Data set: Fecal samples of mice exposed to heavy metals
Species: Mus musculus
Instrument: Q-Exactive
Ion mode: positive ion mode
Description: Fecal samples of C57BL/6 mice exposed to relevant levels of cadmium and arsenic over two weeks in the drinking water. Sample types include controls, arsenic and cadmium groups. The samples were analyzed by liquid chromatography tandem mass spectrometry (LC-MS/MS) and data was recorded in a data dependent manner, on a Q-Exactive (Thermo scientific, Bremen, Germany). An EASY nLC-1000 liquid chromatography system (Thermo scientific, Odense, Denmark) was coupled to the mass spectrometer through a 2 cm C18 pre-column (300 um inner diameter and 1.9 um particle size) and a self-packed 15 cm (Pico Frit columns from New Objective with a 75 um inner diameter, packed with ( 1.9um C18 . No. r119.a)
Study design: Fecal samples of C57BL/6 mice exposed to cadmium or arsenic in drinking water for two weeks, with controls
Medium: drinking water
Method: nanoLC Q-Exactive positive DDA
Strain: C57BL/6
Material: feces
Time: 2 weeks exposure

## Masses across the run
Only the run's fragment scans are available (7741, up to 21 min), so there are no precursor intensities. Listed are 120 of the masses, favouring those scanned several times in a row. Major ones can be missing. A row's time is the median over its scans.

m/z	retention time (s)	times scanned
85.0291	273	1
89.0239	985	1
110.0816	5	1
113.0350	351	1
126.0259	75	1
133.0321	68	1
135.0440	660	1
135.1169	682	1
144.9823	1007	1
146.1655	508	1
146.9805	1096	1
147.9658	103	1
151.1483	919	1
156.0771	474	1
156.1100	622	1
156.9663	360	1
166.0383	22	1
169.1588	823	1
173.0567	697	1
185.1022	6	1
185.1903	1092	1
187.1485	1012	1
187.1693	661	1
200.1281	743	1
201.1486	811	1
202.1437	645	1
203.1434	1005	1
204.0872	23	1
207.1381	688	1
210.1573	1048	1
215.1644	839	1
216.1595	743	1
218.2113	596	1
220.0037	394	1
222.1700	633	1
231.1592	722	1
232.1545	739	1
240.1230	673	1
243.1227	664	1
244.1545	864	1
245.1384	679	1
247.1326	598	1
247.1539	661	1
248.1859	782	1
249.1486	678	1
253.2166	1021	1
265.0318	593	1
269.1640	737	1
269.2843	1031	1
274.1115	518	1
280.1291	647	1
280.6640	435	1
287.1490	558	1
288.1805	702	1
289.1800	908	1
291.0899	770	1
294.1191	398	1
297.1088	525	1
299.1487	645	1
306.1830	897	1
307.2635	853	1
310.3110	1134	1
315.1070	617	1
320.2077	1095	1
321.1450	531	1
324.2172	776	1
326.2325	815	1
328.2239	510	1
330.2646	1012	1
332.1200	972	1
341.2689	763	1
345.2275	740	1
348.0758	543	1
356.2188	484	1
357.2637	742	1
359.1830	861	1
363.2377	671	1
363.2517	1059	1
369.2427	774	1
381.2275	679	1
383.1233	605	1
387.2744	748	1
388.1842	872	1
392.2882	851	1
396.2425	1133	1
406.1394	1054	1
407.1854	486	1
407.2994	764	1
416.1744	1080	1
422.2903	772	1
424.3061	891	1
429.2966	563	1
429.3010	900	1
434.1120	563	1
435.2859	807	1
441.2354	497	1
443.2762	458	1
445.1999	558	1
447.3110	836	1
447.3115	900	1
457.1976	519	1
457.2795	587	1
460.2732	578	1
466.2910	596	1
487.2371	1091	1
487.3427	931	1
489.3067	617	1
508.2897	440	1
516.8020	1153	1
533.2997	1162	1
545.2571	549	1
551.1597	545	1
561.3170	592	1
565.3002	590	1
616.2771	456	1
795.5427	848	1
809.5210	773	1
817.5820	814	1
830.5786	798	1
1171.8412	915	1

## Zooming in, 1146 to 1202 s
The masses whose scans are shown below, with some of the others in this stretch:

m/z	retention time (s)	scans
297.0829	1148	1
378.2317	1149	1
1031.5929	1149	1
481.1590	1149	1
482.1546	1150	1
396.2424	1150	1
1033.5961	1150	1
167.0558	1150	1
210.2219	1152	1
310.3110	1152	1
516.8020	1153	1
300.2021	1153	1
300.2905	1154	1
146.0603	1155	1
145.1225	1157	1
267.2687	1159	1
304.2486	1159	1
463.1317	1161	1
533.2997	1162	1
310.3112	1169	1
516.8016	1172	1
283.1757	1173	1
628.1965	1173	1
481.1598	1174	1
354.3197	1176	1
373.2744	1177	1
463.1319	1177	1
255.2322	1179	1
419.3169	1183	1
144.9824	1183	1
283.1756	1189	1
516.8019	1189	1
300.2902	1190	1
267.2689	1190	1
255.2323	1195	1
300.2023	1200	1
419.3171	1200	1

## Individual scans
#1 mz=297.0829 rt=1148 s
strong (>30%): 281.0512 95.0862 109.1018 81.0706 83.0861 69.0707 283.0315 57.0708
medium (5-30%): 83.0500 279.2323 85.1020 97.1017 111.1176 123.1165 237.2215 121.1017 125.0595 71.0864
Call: Likely metal adduct ion. A better scan would help confirm this. Confidence 0.78.

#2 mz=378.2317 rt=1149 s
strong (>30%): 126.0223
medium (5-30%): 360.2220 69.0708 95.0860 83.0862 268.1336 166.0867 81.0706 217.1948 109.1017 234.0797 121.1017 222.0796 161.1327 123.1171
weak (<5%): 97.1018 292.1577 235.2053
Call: Tentative composition C18H36NO5S+. Confidence 0.58.
Peak assignments:
360.2220 = C18H34NO4S+ (loss of H2O)
292.1577 = C13H26NO4S+ (loss of C5H10O)
235.2053 = C16H27O+
234.0797 = C9H16NO4S+
222.0796 = C8H16NO4S+
217.1948 = C16H25+
166.0867 = C9H12NO2+
161.1327 = C12H17+
126.0223 = C2H8NO3S+
123.1171 = C9H15+
121.1017 = C9H13+
109.1017 = C8H13+
97.1018 = C7H13+
95.0860 = C7H11+
83.0862 = C6H11+
81.0706 = C6H9+
69.0708 = C5H9+

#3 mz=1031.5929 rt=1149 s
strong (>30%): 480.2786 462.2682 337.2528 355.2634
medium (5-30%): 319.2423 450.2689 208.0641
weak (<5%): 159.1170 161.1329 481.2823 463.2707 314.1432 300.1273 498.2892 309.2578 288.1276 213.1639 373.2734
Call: The ion is C52H91N2O14S2+. Confidence 1.00. Class: Steroids and steroid derivatives.
Peak assignments:
355.2634 = C24H35O2+
208.0641 = C7H14NO4S+
161.1329 = C12H17+
159.1170 = C12H15+

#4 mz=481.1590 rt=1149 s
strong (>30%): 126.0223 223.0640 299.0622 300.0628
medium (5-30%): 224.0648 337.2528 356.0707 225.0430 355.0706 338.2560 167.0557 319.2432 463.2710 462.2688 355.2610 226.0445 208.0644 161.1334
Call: Low-mass fragments fit 161.1334 C12H17+. No formula scored well. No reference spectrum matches.

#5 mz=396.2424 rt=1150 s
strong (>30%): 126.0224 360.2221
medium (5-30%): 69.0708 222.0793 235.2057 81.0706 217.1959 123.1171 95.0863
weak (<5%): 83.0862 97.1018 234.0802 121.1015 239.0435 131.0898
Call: Likely formula C18H37NO6S ([M+H]+, ion C18H38NO6S+). Confidence 0.83. Class: Fatty Acyls.
Peak assignments:
360.2221 = C18H34NO4S+ (loss of 2 H2O)
235.2057 = C16H27O+
222.0793 = C8H16NO4S+
217.1959 = C16H25+
126.0224 = C2H8NO3S+
123.1171 = C9H15+
97.1018 = C7H13+
95.0863 = C7H11+
83.0862 = C6H11+
81.0706 = C6H9+
69.0708 = C5H9+
Candidates for C18H37NO6S [M+H]+, with the chance of each:
0.13 O=C(CCCCCCCCC(O)CCCCCCO)NCCS(=O)(=O)O (in silico)
0.03 CCCCCCCCCC(O)(CO)CCC(C)C(=O)NCCS(=O)(=O)O (in silico)
0.84 other

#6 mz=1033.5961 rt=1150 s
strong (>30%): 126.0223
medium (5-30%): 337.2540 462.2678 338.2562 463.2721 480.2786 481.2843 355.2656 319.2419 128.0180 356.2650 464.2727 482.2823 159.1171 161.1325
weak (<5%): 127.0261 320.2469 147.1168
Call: Tentative composition C52H91N2O14S2+. The selected precursor is its M+2 isotope peak. Confidence 0.76.

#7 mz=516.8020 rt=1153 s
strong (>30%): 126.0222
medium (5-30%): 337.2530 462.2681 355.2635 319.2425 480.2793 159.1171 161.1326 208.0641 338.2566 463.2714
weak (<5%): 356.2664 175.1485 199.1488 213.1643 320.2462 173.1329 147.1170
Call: Low-mass fragments fit 161.1326 C12H17+, 159.1171 C12H15+. No formula scored well. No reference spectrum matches.

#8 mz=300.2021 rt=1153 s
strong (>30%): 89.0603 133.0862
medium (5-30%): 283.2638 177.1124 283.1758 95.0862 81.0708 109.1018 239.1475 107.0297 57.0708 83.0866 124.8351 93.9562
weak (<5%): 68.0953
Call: [M+NH4]+ of C12H26O7, probably Hexaethylene glycol, OCCOCCOCCOCCOCCOCCO. Confidence 0.90. Class: Organooxygen compounds.
Peak assignments:
283.1758 = C12H27O7+ (loss of NH3)
133.0862 = C6H13O3+
109.1018 = C8H13+
95.0862 = C7H11+
89.0603 = C4H9O2+
83.0866 = C6H11+
81.0708 = C6H9+
57.0708 = C4H9+
Candidates for C12H26O7 [M+NH4]+, with the chance of each:
0.90 Hexaethylene glycol, OCCOCCOCCOCCOCCOCCO
0.10 other

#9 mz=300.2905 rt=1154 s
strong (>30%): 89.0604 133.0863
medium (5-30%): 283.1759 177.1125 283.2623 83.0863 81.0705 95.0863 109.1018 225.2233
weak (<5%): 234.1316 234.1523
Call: The ion is C18H38NO2+.

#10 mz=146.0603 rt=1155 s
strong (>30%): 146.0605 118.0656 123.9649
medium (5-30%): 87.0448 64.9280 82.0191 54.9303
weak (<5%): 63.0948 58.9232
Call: The ion is C9H8NO+. A better scan would help confirm this. Confidence 0.98.
Peak assignments:
146.0605 = C9H8NO+ (precursor)
118.0656 = C8H8N+ (loss of CO)

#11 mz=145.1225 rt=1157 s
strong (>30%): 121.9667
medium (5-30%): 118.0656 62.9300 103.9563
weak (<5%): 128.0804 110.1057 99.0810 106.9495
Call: Likely formula C8H16O2 ([M+H]+, ion C8H17O2+). Some main peaks are unassigned, so the spectrum may be mixed.

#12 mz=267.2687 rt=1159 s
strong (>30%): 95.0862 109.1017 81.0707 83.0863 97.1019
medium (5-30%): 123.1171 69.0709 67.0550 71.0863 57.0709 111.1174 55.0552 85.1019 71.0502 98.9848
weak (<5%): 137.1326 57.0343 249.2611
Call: A weak lead: FOH 18:2, C18H34O, [M+H]+. Confidence 0.53.
Peak assignments:
137.1326 = C10H17+
123.1171 = C9H15+
111.1174 = C8H15+
109.1017 = C8H13+
97.1019 = C7H13+
95.0862 = C7H11+
85.1019 = C6H13+
83.0863 = C6H11+
81.0707 = C6H9+
71.0863 = C5H11+
71.0502 = C4H7O+
69.0709 = C5H9+
67.0550 = C5H7+
57.0709 = C4H9+
55.0552 = C4H7+

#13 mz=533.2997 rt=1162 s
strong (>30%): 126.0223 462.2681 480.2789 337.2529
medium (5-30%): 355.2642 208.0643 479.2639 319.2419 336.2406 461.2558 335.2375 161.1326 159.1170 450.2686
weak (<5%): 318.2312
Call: Likely formula C26H45NO8S ([M+H]+, ion C26H46NO8S+). The selected precursor is its M+1 isotope peak. Confidence 0.76.

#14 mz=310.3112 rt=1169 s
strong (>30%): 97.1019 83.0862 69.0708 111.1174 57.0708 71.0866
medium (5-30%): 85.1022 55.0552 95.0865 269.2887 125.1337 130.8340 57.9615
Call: The ion is C20H40NO+. Confidence 1.00.
Peak assignments:
125.1337 = C9H17+
111.1174 = C8H15+
97.1019 = C7H13+
95.0865 = C7H11+
85.1022 = C6H13+
83.0862 = C6H11+
71.0866 = C5H11+
69.0708 = C5H9+
57.0708 = C4H9+
55.0552 = C4H7+

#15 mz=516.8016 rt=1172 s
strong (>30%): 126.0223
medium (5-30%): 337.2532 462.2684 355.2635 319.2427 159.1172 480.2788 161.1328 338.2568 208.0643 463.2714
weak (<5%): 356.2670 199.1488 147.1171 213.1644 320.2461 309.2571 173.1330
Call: Low-mass fragments fit 161.1328 C12H17+, 159.1172 C12H15+. No formula scored well. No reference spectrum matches.

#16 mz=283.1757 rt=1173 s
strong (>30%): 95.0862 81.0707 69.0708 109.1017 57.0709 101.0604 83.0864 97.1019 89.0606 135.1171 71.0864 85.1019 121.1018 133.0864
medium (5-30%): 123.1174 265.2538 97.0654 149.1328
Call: Likely formula C12H26O7 ([M+H]+, ion C12H27O7+). Confidence 0.76.
Peak assignments:
149.1328 = C11H17+
135.1171 = C10H15+
133.0864 = C6H13O3+
123.1174 = C9H15+
121.1018 = C9H13+
109.1017 = C8H13+
101.0604 = C5H9O2+
97.1019 = C7H13+
97.0654 = C6H9O+
95.0862 = C7H11+
89.0606 = C4H9O2+
85.1019 = C6H13+
83.0864 = C6H11+
81.0707 = C6H9+
71.0864 = C5H11+
69.0708 = C5H9+
57.0709 = C4H9+
Candidates for C12H26O7 [M+H]+, with the chance of each:
0.29 Hexaethylene glycol, OCCOCCOCCOCCOCCOCCO
0.71 other

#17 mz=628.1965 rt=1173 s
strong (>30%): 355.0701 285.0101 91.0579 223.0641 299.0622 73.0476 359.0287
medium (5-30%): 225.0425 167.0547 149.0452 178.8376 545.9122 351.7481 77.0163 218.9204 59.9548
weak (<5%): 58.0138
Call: Likely siloxane background ion. Confidence 0.95.

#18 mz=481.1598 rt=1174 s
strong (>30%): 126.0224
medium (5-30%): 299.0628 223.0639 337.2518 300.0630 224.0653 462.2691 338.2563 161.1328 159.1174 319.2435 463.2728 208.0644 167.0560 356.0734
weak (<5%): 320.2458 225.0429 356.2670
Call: Low-mass fragments fit 161.1328 C12H17+, 159.1174 C12H15+. No formula scored well. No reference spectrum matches.

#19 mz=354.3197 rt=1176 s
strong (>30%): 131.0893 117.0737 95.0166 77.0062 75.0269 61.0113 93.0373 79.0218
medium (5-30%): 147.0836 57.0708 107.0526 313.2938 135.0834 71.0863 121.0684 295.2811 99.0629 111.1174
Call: Low-mass fragments fit 111.1174 C8H15+, 71.0863 C5H11+, 57.0708 C4H9+. No formula scored well. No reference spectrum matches.

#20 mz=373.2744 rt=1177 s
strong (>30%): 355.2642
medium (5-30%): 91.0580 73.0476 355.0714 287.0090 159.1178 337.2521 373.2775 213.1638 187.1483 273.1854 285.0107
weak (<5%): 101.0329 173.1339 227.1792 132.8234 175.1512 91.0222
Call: Likely formula C24H36O3 ([M+H]+, ion C24H37O3+). Confidence 0.85. Class: Steroids and steroid derivatives.
Peak assignments:
373.2775 = C24H37O3+ (precursor)
355.2642 = C24H35O2+ (loss of H2O)
337.2521 = C24H33O+ (loss of 2 H2O)
273.1854 = C18H25O2+
227.1792 = C17H23+
213.1638 = C16H21+
187.1483 = C14H19+
173.1339 = C13H17+
159.1178 = C12H15+

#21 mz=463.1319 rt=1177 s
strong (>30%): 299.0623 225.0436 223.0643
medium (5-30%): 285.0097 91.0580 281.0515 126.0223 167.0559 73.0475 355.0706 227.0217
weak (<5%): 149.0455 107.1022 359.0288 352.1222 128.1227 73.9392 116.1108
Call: Likely siloxane background ion. Confidence 0.92.

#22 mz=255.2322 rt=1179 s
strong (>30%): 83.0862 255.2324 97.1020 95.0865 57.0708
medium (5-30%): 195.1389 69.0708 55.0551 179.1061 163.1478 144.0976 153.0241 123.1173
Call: Likely formula C16H30O2 ([M+H]+, ion C16H31O2+). Confidence 0.86.
Peak assignments:
255.2324 = C16H31O2+ (precursor)
123.1173 = C9H15+
97.1020 = C7H13+
95.0865 = C7H11+
83.0862 = C6H11+
69.0708 = C5H9+
57.0708 = C4H9+
55.0551 = C4H7+
Candidates for C16H30O2 [M+H]+, with the chance of each:
0.18 11Z-Tetradecenyl acetate, CCC=CCCCCCCCCCCOC(C)=O
0.10 5-hexadecanolide, CCCCCCCCCCCC1CCCC(=O)O1
0.05 13-methyl-oxacyclohexadecan-2-one, CC1CCCCCCCCCCC(=O)OCCC1
0.67 other

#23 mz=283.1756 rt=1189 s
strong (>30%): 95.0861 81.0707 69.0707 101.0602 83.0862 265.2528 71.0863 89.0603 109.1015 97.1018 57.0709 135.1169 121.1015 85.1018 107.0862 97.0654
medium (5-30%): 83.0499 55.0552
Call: Likely formula C12H26O7 ([M+H]+, ion C12H27O7+). Confidence 0.76.
Peak assignments:
135.1169 = C10H15+
121.1015 = C9H13+
109.1015 = C8H13+
107.0862 = C8H11+
101.0602 = C5H9O2+
97.1018 = C7H13+
97.0654 = C6H9O+
95.0861 = C7H11+
89.0603 = C4H9O2+
85.1018 = C6H13+
83.0862 = C6H11+
83.0499 = C5H7O+
81.0707 = C6H9+
71.0863 = C5H11+
69.0707 = C5H9+
57.0709 = C4H9+
55.0552 = C4H7+
Candidates for C12H26O7 [M+H]+, with the chance of each:
0.29 Hexaethylene glycol, OCCOCCOCCOCCOCCOCCO
0.71 other

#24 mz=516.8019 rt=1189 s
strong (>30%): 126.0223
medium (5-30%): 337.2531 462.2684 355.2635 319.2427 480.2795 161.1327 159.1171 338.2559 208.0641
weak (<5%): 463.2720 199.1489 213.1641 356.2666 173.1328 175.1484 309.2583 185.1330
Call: Low-mass fragments fit 161.1327 C12H17+, 159.1171 C12H15+. No formula scored well. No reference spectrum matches.

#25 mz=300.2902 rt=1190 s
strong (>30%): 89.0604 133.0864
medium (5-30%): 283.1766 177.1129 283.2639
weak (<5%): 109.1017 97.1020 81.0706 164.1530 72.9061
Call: The ion is C18H38NO2+. Confidence 1.00.
Peak assignments:
283.2639 = C18H35O2+ (loss of NH3)

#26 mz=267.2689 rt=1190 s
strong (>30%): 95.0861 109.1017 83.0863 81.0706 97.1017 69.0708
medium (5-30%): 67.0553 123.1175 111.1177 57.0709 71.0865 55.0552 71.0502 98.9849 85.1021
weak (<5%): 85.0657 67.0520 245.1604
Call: A weak lead: FOH 18:2, C18H34O, [M+H]+. Confidence 0.53.
Peak assignments:
123.1175 = C9H15+
111.1177 = C8H15+
109.1017 = C8H13+
97.1017 = C7H13+
95.0861 = C7H11+
85.1021 = C6H13+
85.0657 = C5H9O+
83.0863 = C6H11+
81.0706 = C6H9+
71.0865 = C5H11+
71.0502 = C4H7O+
69.0708 = C5H9+
67.0553 = C5H7+
57.0709 = C4H9+
55.0552 = C4H7+

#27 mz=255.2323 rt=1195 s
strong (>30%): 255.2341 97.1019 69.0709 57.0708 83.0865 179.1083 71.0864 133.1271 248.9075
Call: Likely formula C16H30O2 ([M+H]+, ion C16H31O2+). Confidence 0.76.
Peak assignments:
255.2341 = C16H31O2+ (precursor)
97.1019 = C7H13+
83.0865 = C6H11+
71.0864 = C5H11+
69.0709 = C5H9+
57.0708 = C4H9+
Candidates for C16H30O2 [M+H]+, with the chance of each:
0.20 5-hexadecanolide, CCCCCCCCCCCC1CCCC(=O)O1
0.05 Citronellyl hexanoate, CCCCCC(=O)OCCC(C)CCC=C(C)C
0.75 other

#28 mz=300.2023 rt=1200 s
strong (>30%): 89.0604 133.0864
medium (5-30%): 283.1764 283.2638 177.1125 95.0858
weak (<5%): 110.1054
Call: [M+NH4]+ of C12H26O7, probably Hexaethylene glycol, OCCOCCOCCOCCOCCOCCO. Confidence 0.89. Class: Organooxygen compounds.
Peak assignments:
283.1764 = C12H27O7+ (loss of NH3)
133.0864 = C6H13O3+
95.0858 = C7H11+
89.0604 = C4H9O2+
Candidates for C12H26O7 [M+NH4]+, with the chance of each:
0.89 Hexaethylene glycol, OCCOCCOCCOCCOCCOCCO
0.11 other

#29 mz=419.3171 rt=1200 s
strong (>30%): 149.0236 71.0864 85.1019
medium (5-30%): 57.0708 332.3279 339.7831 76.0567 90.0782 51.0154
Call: Formula candidates: C26H43O4+, score 0.73. The first would be C26H42O4 as [M+H]+. Assuming C26H43O4+: fragments: 149.0236 C8H5O3+, 85.1019 C6H13+, 71.0864 C5H11+, 57.0708 C4H9+. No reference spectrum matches.

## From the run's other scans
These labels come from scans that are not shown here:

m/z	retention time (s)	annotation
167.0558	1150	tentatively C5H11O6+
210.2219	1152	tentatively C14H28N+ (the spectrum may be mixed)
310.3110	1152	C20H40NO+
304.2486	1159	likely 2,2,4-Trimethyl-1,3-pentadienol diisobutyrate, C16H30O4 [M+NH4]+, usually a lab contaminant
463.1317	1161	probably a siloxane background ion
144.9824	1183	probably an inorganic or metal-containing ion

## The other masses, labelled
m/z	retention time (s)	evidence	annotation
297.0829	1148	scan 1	probably a metal adduct ion
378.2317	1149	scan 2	tentatively C18H36NO5S+
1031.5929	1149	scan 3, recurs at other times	C52H91N2O14S2+ (perhaps background, or a peak's tail)
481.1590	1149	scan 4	unknown
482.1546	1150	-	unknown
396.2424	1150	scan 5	probably C18H37NO6S [M+H]+
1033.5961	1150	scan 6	perhaps an isotope peak of C52H91N2O14S2+
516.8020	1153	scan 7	unknown
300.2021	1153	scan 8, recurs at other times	likely Hexaethylene glycol, C12H26O7 [M+NH4]+, usually a lab contaminant (perhaps background, or a peak's tail)
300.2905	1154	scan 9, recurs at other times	probably C18H38NO2+ (perhaps background, or a peak's tail)
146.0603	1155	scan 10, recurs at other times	probably C9H8NO+ (perhaps background, or a peak's tail)
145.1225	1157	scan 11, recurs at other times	probably C8H16O2 [M+H]+ (the spectrum may be mixed) (perhaps background, or a peak's tail)
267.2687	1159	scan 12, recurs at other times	tentatively FOH 18:2, C18H34O [M+H]+ (perhaps background, or a peak's tail)
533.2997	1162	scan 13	perhaps an isotope peak of C26H46NO8S+
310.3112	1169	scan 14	C20H40NO+
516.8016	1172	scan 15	unknown
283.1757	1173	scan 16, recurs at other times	probably C12H26O7 [M+H]+ (perhaps background, or a peak's tail)
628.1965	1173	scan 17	probably a siloxane background ion
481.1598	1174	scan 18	unknown
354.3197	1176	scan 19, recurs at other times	unknown (perhaps background, or a peak's tail)
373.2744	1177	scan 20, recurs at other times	probably C24H36O3 [M+H]+ (perhaps background, or a peak's tail)
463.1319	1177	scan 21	probably a siloxane background ion
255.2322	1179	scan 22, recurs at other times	probably C16H30O2 [M+H]+ (perhaps background, or a peak's tail)
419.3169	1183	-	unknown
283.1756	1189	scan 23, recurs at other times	probably C12H26O7 [M+H]+ (perhaps background, or a peak's tail)
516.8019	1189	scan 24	unknown
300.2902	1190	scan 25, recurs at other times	C18H38NO2+ (perhaps background, or a peak's tail)
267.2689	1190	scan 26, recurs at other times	tentatively FOH 18:2, C18H34O [M+H]+ (perhaps background, or a peak's tail)
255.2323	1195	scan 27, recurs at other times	probably C16H30O2 [M+H]+ (perhaps background, or a peak's tail)
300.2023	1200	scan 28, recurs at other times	likely Hexaethylene glycol, C12H26O7 [M+NH4]+, usually a lab contaminant (perhaps background, or a peak's tail)
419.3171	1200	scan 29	unknown